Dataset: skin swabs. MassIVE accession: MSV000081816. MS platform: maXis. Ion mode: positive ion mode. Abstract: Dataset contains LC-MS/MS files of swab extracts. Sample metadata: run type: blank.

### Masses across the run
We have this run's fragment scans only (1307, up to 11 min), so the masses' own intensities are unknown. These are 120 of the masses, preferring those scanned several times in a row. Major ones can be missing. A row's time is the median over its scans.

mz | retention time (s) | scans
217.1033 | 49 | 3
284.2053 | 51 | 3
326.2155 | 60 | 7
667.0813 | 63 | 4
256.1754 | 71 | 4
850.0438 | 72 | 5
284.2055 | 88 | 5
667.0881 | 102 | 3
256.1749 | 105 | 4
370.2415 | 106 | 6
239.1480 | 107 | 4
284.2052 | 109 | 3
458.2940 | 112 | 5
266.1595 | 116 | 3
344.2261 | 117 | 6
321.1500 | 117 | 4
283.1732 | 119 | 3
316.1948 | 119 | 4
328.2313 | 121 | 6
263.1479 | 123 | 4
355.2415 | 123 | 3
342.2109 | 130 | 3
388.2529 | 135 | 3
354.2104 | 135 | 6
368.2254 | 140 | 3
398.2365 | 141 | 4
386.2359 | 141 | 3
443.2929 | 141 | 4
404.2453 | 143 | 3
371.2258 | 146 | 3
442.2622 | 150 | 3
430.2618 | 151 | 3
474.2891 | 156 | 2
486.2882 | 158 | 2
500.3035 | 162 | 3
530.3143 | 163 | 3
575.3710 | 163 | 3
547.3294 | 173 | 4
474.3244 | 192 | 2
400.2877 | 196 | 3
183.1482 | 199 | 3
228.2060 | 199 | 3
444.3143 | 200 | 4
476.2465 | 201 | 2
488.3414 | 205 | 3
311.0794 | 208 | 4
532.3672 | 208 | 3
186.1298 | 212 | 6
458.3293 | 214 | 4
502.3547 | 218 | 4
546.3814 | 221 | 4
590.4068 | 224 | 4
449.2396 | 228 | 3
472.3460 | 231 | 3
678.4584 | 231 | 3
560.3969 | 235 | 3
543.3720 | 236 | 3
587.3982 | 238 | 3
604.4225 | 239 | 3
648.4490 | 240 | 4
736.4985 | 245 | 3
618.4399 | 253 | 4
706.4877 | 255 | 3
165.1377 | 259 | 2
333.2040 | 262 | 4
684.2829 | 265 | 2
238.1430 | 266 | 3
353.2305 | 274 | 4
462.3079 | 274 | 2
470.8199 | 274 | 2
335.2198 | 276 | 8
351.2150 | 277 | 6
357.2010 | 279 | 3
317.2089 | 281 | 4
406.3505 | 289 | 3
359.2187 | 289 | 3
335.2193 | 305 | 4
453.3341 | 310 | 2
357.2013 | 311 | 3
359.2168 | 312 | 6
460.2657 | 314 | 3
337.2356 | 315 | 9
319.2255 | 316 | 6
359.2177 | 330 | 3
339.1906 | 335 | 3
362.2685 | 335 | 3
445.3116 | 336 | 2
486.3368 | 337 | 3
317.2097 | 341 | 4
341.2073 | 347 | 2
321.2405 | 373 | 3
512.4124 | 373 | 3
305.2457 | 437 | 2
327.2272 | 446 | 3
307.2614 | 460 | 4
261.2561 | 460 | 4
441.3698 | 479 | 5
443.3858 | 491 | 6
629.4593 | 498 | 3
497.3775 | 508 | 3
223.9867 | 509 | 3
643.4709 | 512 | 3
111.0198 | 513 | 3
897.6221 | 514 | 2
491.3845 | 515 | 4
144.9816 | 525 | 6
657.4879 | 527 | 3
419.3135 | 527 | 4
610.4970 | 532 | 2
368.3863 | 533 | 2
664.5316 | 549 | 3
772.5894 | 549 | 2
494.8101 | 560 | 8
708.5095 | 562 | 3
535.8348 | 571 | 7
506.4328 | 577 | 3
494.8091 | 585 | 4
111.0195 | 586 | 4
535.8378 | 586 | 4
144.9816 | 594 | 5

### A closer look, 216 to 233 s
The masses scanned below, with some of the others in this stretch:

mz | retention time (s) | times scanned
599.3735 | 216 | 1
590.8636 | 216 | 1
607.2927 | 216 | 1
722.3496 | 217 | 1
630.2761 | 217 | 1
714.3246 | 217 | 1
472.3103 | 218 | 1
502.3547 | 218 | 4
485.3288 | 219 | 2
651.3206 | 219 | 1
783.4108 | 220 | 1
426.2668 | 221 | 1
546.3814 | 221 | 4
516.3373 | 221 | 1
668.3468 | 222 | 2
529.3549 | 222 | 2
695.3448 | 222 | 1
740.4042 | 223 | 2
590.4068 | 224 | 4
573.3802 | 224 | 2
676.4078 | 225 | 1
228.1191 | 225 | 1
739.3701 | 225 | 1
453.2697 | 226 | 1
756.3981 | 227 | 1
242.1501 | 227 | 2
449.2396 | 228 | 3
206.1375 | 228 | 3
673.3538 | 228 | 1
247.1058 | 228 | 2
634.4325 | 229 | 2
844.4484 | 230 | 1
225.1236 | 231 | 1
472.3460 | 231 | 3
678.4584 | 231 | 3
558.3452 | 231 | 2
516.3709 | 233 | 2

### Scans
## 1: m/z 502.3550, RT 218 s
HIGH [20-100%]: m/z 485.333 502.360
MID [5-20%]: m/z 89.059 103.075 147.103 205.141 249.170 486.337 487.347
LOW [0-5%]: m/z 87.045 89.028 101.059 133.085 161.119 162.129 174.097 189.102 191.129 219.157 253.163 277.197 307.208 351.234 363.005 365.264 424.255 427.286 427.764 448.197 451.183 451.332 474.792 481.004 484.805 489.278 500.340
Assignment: Small ions: 89.059 C4H9O2+, 87.045 C4H7O2+. No formula scored well. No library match.

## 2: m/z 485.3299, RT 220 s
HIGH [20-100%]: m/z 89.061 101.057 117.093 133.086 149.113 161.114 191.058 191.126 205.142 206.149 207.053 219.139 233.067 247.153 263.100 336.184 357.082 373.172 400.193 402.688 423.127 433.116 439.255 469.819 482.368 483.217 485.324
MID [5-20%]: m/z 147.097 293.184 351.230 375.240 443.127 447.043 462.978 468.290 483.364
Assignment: Small ions: 117.093 C6H13O2+, 89.061 C4H9O2+. Often a marker: 89.061 (polyethylene glycol unit); isomers are possible. No formula scored well. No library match.

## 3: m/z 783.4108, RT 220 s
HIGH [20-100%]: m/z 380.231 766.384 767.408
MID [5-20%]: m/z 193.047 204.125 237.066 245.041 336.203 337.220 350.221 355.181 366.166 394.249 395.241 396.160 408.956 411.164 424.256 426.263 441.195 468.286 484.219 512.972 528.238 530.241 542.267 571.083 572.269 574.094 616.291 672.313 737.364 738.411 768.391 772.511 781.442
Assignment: Mass differences fit NH3 to 766.384, C2H6O to 737.364. No formula scored well. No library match.

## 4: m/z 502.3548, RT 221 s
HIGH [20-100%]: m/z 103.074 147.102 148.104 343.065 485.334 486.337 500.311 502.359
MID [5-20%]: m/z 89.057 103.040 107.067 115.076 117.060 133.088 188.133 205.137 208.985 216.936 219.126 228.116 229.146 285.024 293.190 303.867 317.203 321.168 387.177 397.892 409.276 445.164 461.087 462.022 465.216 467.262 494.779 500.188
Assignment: Best ion formula, uncertain: C23H52NO10+. The call may need more than this one scan.

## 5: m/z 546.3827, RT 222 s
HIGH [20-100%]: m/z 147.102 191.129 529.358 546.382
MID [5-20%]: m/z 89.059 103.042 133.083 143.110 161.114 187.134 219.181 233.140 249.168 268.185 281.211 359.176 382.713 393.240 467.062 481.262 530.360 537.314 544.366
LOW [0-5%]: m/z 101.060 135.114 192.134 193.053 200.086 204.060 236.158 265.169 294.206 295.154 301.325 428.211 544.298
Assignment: Mass differences fit NH3 to 529.358. Small ions: 89.059 C4H9O2+. Often a marker: 89.059 (polyethylene glycol unit); isomers are possible. No formula scored well. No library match.

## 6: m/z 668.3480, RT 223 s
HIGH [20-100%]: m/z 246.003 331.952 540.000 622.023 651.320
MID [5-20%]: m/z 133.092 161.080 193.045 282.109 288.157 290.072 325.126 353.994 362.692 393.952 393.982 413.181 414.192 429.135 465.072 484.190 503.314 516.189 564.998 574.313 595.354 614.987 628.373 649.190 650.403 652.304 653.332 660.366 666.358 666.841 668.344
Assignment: Mass differences fit NH3 to 651.320. Best ion formula, uncertain: C30H54NO15+. This scan alone may not settle the call. Some main peaks are unassigned, so the spectrum may be mixed.

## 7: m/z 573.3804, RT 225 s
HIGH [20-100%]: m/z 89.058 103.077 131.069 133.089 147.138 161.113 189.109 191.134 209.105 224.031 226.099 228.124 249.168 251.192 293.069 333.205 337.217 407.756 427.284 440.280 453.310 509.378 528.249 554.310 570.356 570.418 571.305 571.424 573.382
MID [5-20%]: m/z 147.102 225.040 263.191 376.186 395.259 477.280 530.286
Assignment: Small ions: 147.138 C8H19O2+, 103.077 C5H11O2+, 89.058 C4H9O2+. Often a marker: 89.058 (polyethylene glycol unit); isomers are possible. No formula scored well. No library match.

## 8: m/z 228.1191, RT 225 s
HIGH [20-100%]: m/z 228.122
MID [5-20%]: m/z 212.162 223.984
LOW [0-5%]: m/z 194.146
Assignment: Ion formula C9H19NNaO4+; adduct and structure open. Another ion of the same compound would help confirm this.

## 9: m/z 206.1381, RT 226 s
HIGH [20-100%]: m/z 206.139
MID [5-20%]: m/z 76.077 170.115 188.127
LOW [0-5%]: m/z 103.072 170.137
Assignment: Dexpanthenol, CC(C)(CO)C(O)C(=O)NCCCO or a close isomer (C9H19NO4, [M+H]+). Likely class: Fatty Acyls.
Possible structures for C9H19NO4 [M+H]+ (probability): Dexpanthenol, CC(C)(CO)C(O)C(=O)NCCCO: 0.37; CC(O)CNC(=O)C(O)C(C)(C)CO (in silico): 0.04; something else: 0.59

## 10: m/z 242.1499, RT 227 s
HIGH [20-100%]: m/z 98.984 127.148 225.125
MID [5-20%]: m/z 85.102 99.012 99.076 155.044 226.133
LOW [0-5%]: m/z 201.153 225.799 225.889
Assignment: Mass differences fit NH3 to 225.125. Small ions: 127.148 C9H19+, 85.102 C6H13+. No formula scored well. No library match.

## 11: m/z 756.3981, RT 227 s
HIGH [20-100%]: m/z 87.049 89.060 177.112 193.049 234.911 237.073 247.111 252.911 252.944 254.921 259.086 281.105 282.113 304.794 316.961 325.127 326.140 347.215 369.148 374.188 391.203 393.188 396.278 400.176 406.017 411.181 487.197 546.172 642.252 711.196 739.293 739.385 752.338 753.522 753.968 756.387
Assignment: Best ion formula, uncertain: C34H62NO17+. This scan alone may not settle the call.

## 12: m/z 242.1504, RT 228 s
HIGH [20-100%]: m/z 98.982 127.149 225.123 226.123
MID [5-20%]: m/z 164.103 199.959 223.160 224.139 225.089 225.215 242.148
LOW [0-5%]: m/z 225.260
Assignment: Mass differences fit NH3 to 225.123, C6H6 to 164.103. Small ions: 127.149 C9H19+. No formula scored well. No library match.

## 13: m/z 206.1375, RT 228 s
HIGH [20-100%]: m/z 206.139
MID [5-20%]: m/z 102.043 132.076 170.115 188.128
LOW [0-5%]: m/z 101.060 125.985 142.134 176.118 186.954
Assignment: Mass differences fit H2O to 188.128, 2 H2O to 170.115. [M+H]+ of C9H19NO4; best candidate, uncertain: Dexpanthenol, CC(C)(CO)C(O)C(=O)NCCCO.

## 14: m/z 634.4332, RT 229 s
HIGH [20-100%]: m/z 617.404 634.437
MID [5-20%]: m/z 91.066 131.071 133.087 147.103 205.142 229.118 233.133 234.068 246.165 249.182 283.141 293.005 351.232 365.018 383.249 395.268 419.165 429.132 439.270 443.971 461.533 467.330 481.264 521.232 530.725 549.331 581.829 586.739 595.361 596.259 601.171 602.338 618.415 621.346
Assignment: Mass differences fit NH3 to 617.404. Ranked ion formulas (unconfirmed): C33H64NO8S+, score 0.11. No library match.

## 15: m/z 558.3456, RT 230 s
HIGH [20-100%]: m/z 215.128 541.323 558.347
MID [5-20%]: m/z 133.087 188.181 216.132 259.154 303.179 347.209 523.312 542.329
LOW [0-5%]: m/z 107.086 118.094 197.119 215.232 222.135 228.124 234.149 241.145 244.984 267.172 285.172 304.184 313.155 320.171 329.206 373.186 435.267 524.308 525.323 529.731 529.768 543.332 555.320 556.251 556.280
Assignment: Ion C25H52NO12+, likely [M+NH4]+ of C25H48O12; structure open.
Possible structures for C25H48O12 [M+NH4]+ (probability): O=C(O)CCCCCCCC(=O)OCCOCCOCCOCCOCCOCCOCCOCCO (in silico): 0.15; O=C(CCCCCCCC(=O)OCCOCCOCCOCCO)OCCOCCOCCOCCO (in silico): 0.06; something else: 0.79

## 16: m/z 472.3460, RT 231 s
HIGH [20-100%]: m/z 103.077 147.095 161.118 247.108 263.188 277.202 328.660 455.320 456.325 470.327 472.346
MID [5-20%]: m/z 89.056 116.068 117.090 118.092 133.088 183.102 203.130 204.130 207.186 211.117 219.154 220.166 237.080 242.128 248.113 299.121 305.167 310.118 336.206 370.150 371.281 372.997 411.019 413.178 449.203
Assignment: Mass differences fit NH3 to 455.320. Small ions: 103.077 C5H11O2+. No formula scored well. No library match.

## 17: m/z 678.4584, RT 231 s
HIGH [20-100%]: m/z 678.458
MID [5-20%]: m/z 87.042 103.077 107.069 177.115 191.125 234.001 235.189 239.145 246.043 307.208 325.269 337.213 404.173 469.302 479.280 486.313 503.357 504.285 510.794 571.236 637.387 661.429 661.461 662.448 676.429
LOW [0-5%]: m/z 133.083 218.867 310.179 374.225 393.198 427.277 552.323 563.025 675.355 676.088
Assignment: Mass differences fit NH3 to 661.429. Small ions: 107.069 C4H11O3+. No formula scored well. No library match.

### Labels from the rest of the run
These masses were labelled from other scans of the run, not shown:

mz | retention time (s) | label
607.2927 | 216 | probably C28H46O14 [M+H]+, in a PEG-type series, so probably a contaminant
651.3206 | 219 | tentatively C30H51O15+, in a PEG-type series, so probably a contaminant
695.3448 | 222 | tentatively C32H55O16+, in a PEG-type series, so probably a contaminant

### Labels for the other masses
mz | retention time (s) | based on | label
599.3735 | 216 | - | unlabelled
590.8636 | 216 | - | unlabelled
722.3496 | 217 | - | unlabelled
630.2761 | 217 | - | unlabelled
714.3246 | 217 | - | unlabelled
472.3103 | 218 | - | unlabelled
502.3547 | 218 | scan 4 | tentatively C23H52NO10+, in a PEG-type series, so probably a contaminant
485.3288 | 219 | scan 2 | unlabelled
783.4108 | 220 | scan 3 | unlabelled
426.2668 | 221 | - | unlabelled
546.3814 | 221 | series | likely an ethoxylated polymer, one of a series 44.026 Da apart in neutral mass
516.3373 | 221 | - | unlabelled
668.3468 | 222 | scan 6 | tentatively C30H54NO15+ (the spectrum may be mixed), in a PEG-type series, so probably a contaminant
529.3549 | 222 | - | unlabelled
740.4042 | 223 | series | likely an ethoxylated polymer, one of a series 44.026 Da apart in neutral mass
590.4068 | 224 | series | likely an ethoxylated polymer, one of a series 44.026 Da apart in neutral mass
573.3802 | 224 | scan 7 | unlabelled
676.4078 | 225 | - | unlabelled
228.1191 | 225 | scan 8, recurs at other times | probably C9H19NNaO4+ (perhaps background, or a peak's tail)
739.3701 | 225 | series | likely an ethoxylated polymer, one of a series 44.026 Da apart in neutral mass
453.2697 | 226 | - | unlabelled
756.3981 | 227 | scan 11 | tentatively C34H62NO17+, in a PEG-type series, so probably a contaminant
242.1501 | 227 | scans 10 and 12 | unlabelled
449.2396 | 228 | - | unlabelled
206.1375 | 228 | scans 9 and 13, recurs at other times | Dexpanthenol or an isomer, C9H19NO4 [M+H]+ (perhaps background, or a peak's tail)
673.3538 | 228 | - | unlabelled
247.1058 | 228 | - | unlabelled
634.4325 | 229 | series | likely an ethoxylated polymer, one of a series 44.026 Da apart in neutral mass
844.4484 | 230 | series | likely an ethoxylated polymer, one of a series 44.026 Da apart in neutral mass
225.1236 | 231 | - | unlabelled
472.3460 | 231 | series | likely an ethoxylated polymer, one of a series 44.026 Da apart in neutral mass
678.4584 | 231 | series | likely an ethoxylated polymer, one of a series 44.026 Da apart in neutral mass
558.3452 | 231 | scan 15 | probably C25H48O12 [M+NH4]+
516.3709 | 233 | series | likely an ethoxylated polymer, one of a series 44.026 Da apart in neutral mass